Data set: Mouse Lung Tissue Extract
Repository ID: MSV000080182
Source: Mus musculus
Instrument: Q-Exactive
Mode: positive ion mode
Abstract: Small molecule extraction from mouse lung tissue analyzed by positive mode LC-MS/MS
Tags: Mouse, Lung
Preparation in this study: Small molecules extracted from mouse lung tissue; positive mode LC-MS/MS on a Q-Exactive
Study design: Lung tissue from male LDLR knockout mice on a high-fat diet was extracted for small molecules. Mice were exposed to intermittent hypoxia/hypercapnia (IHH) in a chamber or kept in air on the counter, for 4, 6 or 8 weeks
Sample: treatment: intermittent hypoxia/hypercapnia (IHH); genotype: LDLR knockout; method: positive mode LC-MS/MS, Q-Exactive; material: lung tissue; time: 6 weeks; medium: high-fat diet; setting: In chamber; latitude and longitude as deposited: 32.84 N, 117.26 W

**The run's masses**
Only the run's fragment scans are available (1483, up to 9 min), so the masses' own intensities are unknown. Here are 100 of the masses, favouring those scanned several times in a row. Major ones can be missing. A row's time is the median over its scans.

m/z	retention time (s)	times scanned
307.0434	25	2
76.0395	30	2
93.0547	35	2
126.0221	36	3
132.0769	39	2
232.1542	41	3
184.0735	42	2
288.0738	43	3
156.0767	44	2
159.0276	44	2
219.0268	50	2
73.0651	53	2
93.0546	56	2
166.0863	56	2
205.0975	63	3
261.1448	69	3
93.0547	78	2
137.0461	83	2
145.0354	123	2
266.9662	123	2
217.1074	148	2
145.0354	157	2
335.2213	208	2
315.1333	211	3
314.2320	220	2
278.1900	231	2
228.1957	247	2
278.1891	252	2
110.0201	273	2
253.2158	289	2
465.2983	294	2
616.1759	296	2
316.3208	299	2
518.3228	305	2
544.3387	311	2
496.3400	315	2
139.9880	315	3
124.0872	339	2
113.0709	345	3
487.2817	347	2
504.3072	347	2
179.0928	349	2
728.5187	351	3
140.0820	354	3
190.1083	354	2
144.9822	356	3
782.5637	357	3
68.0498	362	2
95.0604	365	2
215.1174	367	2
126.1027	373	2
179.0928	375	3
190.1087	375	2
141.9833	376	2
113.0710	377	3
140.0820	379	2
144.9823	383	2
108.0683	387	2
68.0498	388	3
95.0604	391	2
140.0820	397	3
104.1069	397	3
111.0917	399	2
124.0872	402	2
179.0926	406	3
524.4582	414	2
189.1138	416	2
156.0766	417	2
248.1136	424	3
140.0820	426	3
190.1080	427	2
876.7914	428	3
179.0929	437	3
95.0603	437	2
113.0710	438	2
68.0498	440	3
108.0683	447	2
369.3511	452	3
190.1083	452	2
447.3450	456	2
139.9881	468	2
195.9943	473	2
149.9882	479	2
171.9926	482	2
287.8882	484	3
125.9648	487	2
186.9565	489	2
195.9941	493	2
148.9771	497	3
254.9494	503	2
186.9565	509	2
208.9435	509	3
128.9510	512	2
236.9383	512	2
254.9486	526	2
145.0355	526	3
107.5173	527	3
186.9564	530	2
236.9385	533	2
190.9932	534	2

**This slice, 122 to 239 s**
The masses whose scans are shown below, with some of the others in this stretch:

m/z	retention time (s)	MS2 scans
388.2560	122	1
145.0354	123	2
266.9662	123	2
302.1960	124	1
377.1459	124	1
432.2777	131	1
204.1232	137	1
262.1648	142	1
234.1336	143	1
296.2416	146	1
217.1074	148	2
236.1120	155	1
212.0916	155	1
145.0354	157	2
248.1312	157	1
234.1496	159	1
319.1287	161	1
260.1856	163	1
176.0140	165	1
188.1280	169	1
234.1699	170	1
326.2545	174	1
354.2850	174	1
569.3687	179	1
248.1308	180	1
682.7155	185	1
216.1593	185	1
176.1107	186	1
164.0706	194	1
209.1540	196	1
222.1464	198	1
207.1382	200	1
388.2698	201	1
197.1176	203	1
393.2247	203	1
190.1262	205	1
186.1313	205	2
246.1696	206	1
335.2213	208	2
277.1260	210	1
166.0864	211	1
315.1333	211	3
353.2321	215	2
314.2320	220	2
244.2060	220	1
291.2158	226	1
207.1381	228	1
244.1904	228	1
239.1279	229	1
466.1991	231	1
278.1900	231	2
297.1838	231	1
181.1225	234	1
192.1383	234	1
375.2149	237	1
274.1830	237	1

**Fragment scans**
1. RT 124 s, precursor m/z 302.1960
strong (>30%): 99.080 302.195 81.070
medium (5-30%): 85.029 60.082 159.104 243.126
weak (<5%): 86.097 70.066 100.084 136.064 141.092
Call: Ion C15H28NO5+, likely [M+H]+ of C15H27NO5; structure open. Confidence 0.93.
Structure candidates for C15H27NO5 [M+H]+, most likely first:
  CC1CCCC(CC(=O)OC(CC(=O)[O-])C[N+](C)(C)C)O1 (in silico) (0.12)
  CCC1CCC(CC(=O)OC(CC(=O)[O-])C[N+](C)(C)C)O1 (in silico) (0.03)
  other (0.85)
Assigned peaks:
  60.082: C3H10N+
  70.066: C4H8N+
  81.070: C6H9+
  85.029: C4H5O2+
  86.097: C5H12N+
  99.080: C6H11O+
  302.195: precursor

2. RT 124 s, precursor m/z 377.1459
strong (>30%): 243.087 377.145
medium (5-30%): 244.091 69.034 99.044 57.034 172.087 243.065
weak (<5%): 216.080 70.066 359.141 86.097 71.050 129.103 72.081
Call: Neutral formula C17H20N4O6 ([M+H]+); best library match Riboflavin, SMILES Cc1cc2nc3c(O)nc(=O)nc-3n(CC(O)C(O)C(O)CO)c2cc1C. (Organoheterocyclic compounds / Pteridines and derivatives).
Assigned peaks:
  57.034: C3H5O+
  69.034: C4H5O+
  71.050: C4H7O+
  99.044: C5H7O2+
  172.087: C10H10N3+
  216.080: C16H10N+
  377.145: precursor

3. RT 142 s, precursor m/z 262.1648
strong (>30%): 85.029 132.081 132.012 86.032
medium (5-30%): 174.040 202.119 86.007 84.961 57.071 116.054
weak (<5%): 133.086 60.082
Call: Level 3: CAR 5:0;O | C12H23NO5 | [M+H]+.
Assigned peaks:
  57.071: C4H9+
  60.082: C3H10N+
  85.029: C4H5O2+
  132.081: C9H10N+

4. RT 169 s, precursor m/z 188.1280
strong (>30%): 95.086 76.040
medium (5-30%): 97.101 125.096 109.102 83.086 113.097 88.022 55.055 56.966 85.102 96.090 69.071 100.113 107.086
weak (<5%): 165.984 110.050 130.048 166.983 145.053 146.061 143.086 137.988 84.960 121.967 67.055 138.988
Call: Ion C9H18NO3+, likely [M+H]+ of C9H17NO3; structure open. Confidence 0.95. Class: Carboxylic acids and derivatives.
Structure candidates for C9H17NO3 [M+H]+, most likely first:
  N-Heptanoylglycine, CCCCCCC(=O)NCC(=O)O (0.45)
  4-methylhexanoylglycine, CCC(C)CCC(=O)NCC(=O)O (0.14)
  CC(C)CCCC(=O)NCC(=O)O (in silico) (0.04)
  other (0.37)
Assigned peaks:
  55.055: C4H7+
  69.071: C5H9+
  76.040: C2H6NO2+
  83.086: C6H11+
  85.102: C6H13+
  95.086: C7H11+ (loss of C2H7NO3)
  97.101: C7H13+ (loss of C2H5NO3)
  100.113: C6H14N+ (loss of C3H4O3)
  107.086: C8H11+
  113.097: C7H13O+ (loss of C2H5NO2)
  125.096: C8H13O+ (loss of CH5NO2)

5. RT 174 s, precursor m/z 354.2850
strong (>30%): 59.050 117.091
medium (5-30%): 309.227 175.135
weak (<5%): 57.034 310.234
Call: Ion C17H40NO6+, likely [M+NH4]+ of C17H36O6; structure open. Confidence 0.97. Class: Organooxygen compounds.
Structure candidates for C17H36O6 [M+NH4]+, most likely first:
  CCOCC(C)OCC(C)OCC(C)OCC(C)OCC(C)O (0.46)
  CCOC(C)COC(C)COC(C)COC(C)COC(C)CO (0.29)
  other (0.25)
Assigned peaks:
  57.034: C3H5O+
  59.050: C3H7O+
  117.091: C6H13O2+
  309.227: C15H33O6+ (loss of C2H7N)

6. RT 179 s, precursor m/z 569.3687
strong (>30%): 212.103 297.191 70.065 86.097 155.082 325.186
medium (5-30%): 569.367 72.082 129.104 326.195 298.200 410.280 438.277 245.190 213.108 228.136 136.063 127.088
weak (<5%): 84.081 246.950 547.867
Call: Ion C27H49N6O7+, likely [M+H]+ of C27H48N6O7; structure open. Confidence 0.97. Class: Polypeptides.
Assigned peaks:
  70.065: C4H8N+
  72.082: C4H10N+
  84.081: C5H10N+
  86.097: C5H12N+
  155.082: C7H11N2O2+
  212.103: C9H14N3O3+
  245.190: C17H25O+
  325.186: C15H25N4O4+
  410.280: C25H36N3O2+
  438.277: C26H36N3O3+
  569.367: precursor

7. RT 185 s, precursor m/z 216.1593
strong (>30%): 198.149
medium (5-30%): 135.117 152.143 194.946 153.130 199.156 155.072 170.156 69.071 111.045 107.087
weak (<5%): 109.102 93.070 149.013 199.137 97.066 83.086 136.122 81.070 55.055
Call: Ion C11H22NO3+, likely [M+H]+ of C11H21NO3; structure open. Confidence 0.84.
Assigned peaks:
  69.071: C5H9+
  93.070: C7H9+
  107.087: C8H11+
  109.102: C8H13+
  111.045: C6H7O2+
  135.117: C10H15+
  152.143: C10H18N+ (loss of CH2O2 + H2O)
  198.149: C11H20NO2+ (loss of H2O)

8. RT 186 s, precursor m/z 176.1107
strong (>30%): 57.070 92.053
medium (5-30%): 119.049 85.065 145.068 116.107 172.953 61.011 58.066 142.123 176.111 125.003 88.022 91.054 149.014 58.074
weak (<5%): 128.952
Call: Ion C8H18NOS+, likely [M+H]+ of C8H17NOS; structure open. Confidence 0.96.
Structure candidates for C8H17NOS [M+H]+, most likely first:
  N-methyl-N-(2-sulfanylethyl)pentanamide, CCCCC(=O)N(C)CCS (0.09)
  CCC(C)C(=O)N(C)CCS (in silico) (0.05)
  other (0.86)
Assigned peaks:
  57.070: C4H9+
  58.066: C3H8N+
  61.011: C2H5S+
  85.065: C5H9O+ (loss of C3H9NS)
  88.022: C3H6NS+ (loss of C5H12O)
  91.054: C7H7+
  92.053: C3H10NS+ (loss of C5H8O)
  116.107: C6H14NO+ (loss of C2H4S)
  142.123: C8H16NO+ (loss of H2S)
  145.068: C7H13OS+ (loss of CH5N)
  176.111: precursor

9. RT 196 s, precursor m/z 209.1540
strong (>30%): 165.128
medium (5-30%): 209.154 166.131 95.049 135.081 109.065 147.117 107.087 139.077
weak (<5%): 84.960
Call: The ion is C13H21O2+. Confidence 0.99.
Assigned peaks:
  95.049: C6H7O+
  109.065: C7H9O+
  135.081: C9H11O+ (loss of C4H10O)
  147.117: C11H15+ (loss of C2H6O2)
  165.128: C11H17O+ (loss of C2H4O)
  209.154: precursor

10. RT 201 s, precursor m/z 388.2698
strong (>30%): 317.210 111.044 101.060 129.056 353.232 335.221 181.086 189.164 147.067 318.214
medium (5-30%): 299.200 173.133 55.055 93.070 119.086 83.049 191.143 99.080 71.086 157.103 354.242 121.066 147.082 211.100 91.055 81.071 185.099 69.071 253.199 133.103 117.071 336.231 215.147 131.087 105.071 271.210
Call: The ion is C20H38NO6+. Confidence 1.00. Class: Fatty Acyls.
Assigned peaks:
  55.055: C4H7+
  69.071: C5H9+
  71.086: C5H11+
  81.071: C6H9+
  83.049: C5H7O+
  91.055: C7H7+
  93.070: C7H9+
  99.080: C6H11O+
  101.060: C5H9O2+
  105.071: C8H9+
  111.044: C6H7O2+
  119.086: C9H11+
  173.133: C13H17+
  181.086: C10H13O3+
  189.164: C14H21+
  191.143: C13H19O+
  299.200: C20H27O2+
  317.210: C20H29O3+
  335.221: C20H31O4+ (loss of 2 H2O + NH3)
  336.231: C20H32O4+•
  353.232: C20H33O5+ (loss of H2O + NH3)
  354.242: C20H34O5+•

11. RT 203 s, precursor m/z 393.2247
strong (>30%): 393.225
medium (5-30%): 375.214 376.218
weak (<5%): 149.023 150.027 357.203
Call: Tentatively 6-keto-PGF1a, CCCCCC(O)C=CC1C(O)CC(O)C1CC(=O)CCCCC(=O)O (C20H34O6, [M+Na]+). Confidence 0.64. Class: Fatty Acyls.
Structure candidates for C20H34O6 [M+Na]+, most likely first:
  6-keto-PGF1a, CCCCCC(O)C=CC1C(O)CC(O)C1CC(=O)CCCCC(=O)O (0.64)
  TXB2, CCCCCC(O)C=CC1OC(O)CC(O)C1CC=CCCCC(=O)O (0.12)
  19R-Hydroxy-PGE1, CC(O)CCCC(O)C=CC1C(O)CC(=O)C1CCCCCCC(=O)O (0.06)
  other (0.18)
Assigned peaks:
  149.023: C8H5O3+
  375.214: C20H32NaO5+ (loss of H2O)
  393.225: precursor

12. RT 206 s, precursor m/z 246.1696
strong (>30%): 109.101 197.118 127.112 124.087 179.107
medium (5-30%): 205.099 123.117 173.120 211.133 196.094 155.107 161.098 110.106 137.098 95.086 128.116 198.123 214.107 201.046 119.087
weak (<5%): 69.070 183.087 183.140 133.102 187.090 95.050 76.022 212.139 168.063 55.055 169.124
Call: The ion is C12H24NO4+. Confidence 1.00. Class: Keto acids and derivatives.
Assigned peaks:
  69.070: C5H9+
  95.050: C6H7O+
  95.086: C7H11+
  109.101: C8H13+
  123.117: C9H15+
  127.112: C8H15O+
  133.102: C10H13+
  155.107: C9H15O2+ (loss of C3H9NO2)
  173.120: C12H15N+•
  179.107: C11H15O2+
  197.118: C11H17O3+
  211.133: C12H19O3+ (loss of H2O + NH3)

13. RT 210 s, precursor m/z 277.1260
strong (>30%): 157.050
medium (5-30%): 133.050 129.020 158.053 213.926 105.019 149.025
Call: C12H20O7, seen as [M+H]+; assigned to Triethyl citrate, CCOC(=O)CC(O)(CC(=O)OCC)C(=O)OCC. Confidence 0.92. Class: Carboxylic acids and derivatives.
Structure candidates for C12H20O7 [M+H]+, most likely first:
  Triethyl citrate, CCOC(=O)CC(O)(CC(=O)OCC)C(=O)OCC (0.92)
  other (0.08)
Assigned peaks:
  105.019: C3H5O4+
  133.050: C5H9O4+
  157.050: C7H9O4+

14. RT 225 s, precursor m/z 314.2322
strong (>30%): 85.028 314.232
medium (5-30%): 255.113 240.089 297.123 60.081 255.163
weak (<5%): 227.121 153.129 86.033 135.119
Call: The ion is C17H32NO4+. Confidence 0.99. Class: Fatty Acyls.
Assigned peaks:
  60.081: C3H10N+
  85.028: C4H5O2+
  314.232: precursor

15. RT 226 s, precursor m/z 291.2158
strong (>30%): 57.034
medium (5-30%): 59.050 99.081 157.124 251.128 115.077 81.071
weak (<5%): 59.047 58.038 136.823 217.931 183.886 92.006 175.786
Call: Ion C15H31O5+, likely [M+H]+ of C15H30O5; structure open. Confidence 0.93. Class: Organooxygen compounds.
Assigned peaks:
  57.034: C3H5O+
  59.050: C3H7O+
  81.071: C6H9+
  99.081: C6H11O+
  115.077: C6H11O2+

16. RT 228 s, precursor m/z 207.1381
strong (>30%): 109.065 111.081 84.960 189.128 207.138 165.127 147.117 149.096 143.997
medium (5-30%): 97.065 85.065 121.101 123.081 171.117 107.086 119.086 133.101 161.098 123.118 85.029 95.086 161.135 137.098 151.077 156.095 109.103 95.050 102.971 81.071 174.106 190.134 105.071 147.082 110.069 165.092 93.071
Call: The ion is C13H19O2+. Confidence 1.00.
Structure candidates for C13H18O2 [M+H]+, most likely first:
  4-Oxo-b-ionone, CC(=O)C=CC1=C(C)C(=O)CCC1(C)C (0.06)
  CC1=CCC2(O1)C(C)=CC(=O)CC2(C)C (0.04)
  3,5,5-trimethyl-4-[(E)-3-oxobut-1-enyl]cyclohex-3-en-1-one, CC(=O)C=CC1=C(C)CC(=O)CC1(C)C (0.04)
  other (0.86)
Assigned peaks:
  81.071: C6H9+
  85.029: C4H5O2+
  85.065: C5H9O+
  93.071: C7H9+
  95.050: C6H7O+
  95.086: C7H11+
  97.065: C6H9O+
  105.071: C8H9+
  107.086: C8H11+
  109.065: C7H9O+ (loss of C6H10O)
  111.081: C7H11O+ (loss of C6H8O)
  119.086: C9H11+ (loss of C4H8O2)
  121.101: C9H13+ (loss of C4H6O2)
  123.081: C8H11O+ (loss of C5H8O)
  133.101: C10H13+ (loss of C3H6O2)
  147.117: C11H15+ (loss of C2H4O2)
  149.096: C10H13O+ (loss of C3H6O)
  165.092: C10H13O2+ (loss of C3H6)
  165.127: C11H17O+ (loss of C2H2O)
  171.117: C13H15+ (loss of 2 H2O)
  189.128: C13H17O+ (loss of H2O)
  207.138: precursor

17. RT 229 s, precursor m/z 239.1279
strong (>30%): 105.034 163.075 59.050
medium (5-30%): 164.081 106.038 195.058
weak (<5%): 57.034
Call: Ion C13H19O4+, likely [M+H]+ of C13H18O4; structure open. Confidence 0.98. Class: Benzene and substituted derivatives.
Structure candidates for C13H18O4 [M+H]+, most likely first:
  1-(1-hydroxypropan-2-yloxy)propan-2-yl benzoate, CC(CO)OCC(C)OC(=O)c1ccccc1 (0.05)
  3-(3-hydroxypropoxy)propyl benzoate, O=C(OCCCOCCCO)c1ccccc1 (0.04)
  1-(2-hydroxypropoxy)propan-2-yl benzoate, CC(O)COCC(C)OC(=O)c1ccccc1 (0.03)
  other (0.88)
Assigned peaks:
  59.050: C3H7O+
  105.034: C7H5O+
  163.075: C10H11O2+ (loss of C3H8O2)

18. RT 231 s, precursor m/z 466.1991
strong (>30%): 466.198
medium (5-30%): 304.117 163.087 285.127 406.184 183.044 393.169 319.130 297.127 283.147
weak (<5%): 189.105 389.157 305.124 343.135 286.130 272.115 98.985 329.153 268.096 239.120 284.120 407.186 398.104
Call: Ion C25H28N3O6+, likely [M+H]+ of C25H27N3O6; structure open. Confidence 0.93. Class: Tetrapyrroles and derivatives.
Structure candidates for C25H27N3O6 [M+H]+, most likely first:
  Uroerythrin, C=CC1=C(C)C(=O)N=C1C=c1[nH]c(=Cc2[nH]c(O)c(C)c2CCC(=O)O)c(CCC(=O)O)c1C (0.29)
  C=CC1=C(C)C(=Cc2[nH]c(C=C3NC(=O)C(C)=C3CCC(=O)O)c(CCC(=O)O)c2C)NC1=O (0.25)
  other (0.46)
Assigned peaks:
  163.087: C9H11N2O+
  183.044: C12H7O2+
  239.120: C15H15N2O+
  268.096: C16H14NO3+
  283.147: C22H19+
  285.127: C21H17O+
  297.127: C22H17O+
  304.117: C16H18NO5+
  319.130: C16H19N2O5+
  329.153: C23H21O2+
  343.135: C23H19O3+
  389.157: C19H23N3O6+•
  393.169: C24H25O5+ (loss of CH3N3O)
  466.198: precursor

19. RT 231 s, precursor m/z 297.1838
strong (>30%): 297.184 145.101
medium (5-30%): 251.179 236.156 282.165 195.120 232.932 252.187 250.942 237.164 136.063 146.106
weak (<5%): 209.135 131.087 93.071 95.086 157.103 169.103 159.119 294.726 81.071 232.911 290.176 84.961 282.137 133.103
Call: The ion is C20H25O2+. Confidence 1.00. Class: Prenol lipids.
Assigned peaks:
  81.071: C6H9+
  93.071: C7H9+
  95.086: C7H11+
  131.087: C10H11+
  145.101: C11H13+
  236.156: C18H20+•
  237.164: C18H21+ (loss of C2H4O2)
  251.179: C19H23+ (loss of CH2O2)
  252.187: C19H24+•
  297.184: precursor

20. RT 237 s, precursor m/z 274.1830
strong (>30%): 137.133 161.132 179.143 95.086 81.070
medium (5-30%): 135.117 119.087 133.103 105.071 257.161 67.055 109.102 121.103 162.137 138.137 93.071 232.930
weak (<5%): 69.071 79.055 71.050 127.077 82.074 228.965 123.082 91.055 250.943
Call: The ion is C14H28NO2S+. Confidence 0.96.
Assigned peaks:
  67.055: C5H7+
  69.071: C5H9+
  79.055: C6H7+
  81.070: C6H9+
  93.071: C7H9+
  95.086: C7H11+
  109.102: C8H13+
  135.117: C10H15+
  137.133: C10H17+
  161.132: C12H17+
  179.143: C12H19O+

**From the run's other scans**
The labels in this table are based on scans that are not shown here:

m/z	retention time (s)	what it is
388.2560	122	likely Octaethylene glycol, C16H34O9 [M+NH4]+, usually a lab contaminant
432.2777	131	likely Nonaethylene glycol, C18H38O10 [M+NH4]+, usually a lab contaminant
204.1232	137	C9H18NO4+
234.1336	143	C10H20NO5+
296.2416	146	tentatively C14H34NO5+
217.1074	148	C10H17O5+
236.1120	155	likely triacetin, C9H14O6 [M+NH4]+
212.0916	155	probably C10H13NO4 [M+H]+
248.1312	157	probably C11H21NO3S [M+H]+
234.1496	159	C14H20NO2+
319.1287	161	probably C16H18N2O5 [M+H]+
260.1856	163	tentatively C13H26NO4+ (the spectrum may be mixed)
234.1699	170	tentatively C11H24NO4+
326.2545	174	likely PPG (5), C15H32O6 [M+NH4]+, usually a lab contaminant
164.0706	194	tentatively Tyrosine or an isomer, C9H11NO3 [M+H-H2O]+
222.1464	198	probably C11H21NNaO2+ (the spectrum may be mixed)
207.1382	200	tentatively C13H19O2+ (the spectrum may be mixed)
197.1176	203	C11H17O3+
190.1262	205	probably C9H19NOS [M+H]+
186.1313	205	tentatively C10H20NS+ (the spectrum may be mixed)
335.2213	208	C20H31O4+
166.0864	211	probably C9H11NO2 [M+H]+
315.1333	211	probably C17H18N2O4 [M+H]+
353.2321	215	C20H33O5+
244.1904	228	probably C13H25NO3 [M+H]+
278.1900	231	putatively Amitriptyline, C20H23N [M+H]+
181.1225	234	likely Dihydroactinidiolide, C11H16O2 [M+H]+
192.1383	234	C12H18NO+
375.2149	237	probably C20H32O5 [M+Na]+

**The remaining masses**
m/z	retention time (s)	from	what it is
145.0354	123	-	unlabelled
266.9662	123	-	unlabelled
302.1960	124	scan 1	probably C15H27NO5 [M+H]+
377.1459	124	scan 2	putatively Riboflavin, C17H20N4O6 [M+H]+
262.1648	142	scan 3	CAR 5:0;O, C12H23NO5 [M+H]+
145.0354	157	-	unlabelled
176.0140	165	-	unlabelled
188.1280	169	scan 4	probably C9H17NO3 [M+H]+
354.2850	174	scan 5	probably C17H36O6 [M+NH4]+
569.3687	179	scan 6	probably C27H48N6O7 [M+H]+
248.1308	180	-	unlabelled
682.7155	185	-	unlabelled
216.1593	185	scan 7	probably C11H21NO3 [M+H]+
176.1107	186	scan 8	probably C8H17NOS [M+H]+
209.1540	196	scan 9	C13H21O2+
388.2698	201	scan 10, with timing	probably [M+NH4]+ of the molecule that gives 393.2247 (tentatively 6-keto-PGF1a)
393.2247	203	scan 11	tentatively 6-keto-PGF1a, C20H34O6 [M+Na]+
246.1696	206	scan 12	C12H24NO4+
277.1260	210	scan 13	Triethyl citrate, C12H20O7 [M+H]+, usually a lab contaminant
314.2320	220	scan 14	C17H32NO4+
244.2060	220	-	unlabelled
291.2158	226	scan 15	probably C15H30O5 [M+H]+
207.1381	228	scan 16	C13H19O2+
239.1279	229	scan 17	probably C13H18O4 [M+H]+
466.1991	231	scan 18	probably C25H27N3O6 [M+H]+
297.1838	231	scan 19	C20H25O2+
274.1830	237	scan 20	C14H28NO2S+

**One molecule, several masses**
- At 203 s, 2 masses probably come from one molecule, tentatively 6-keto-PGF1a (C20H34O6): 393.2247 [M+Na]+ and 388.2698 [M+NH4]+.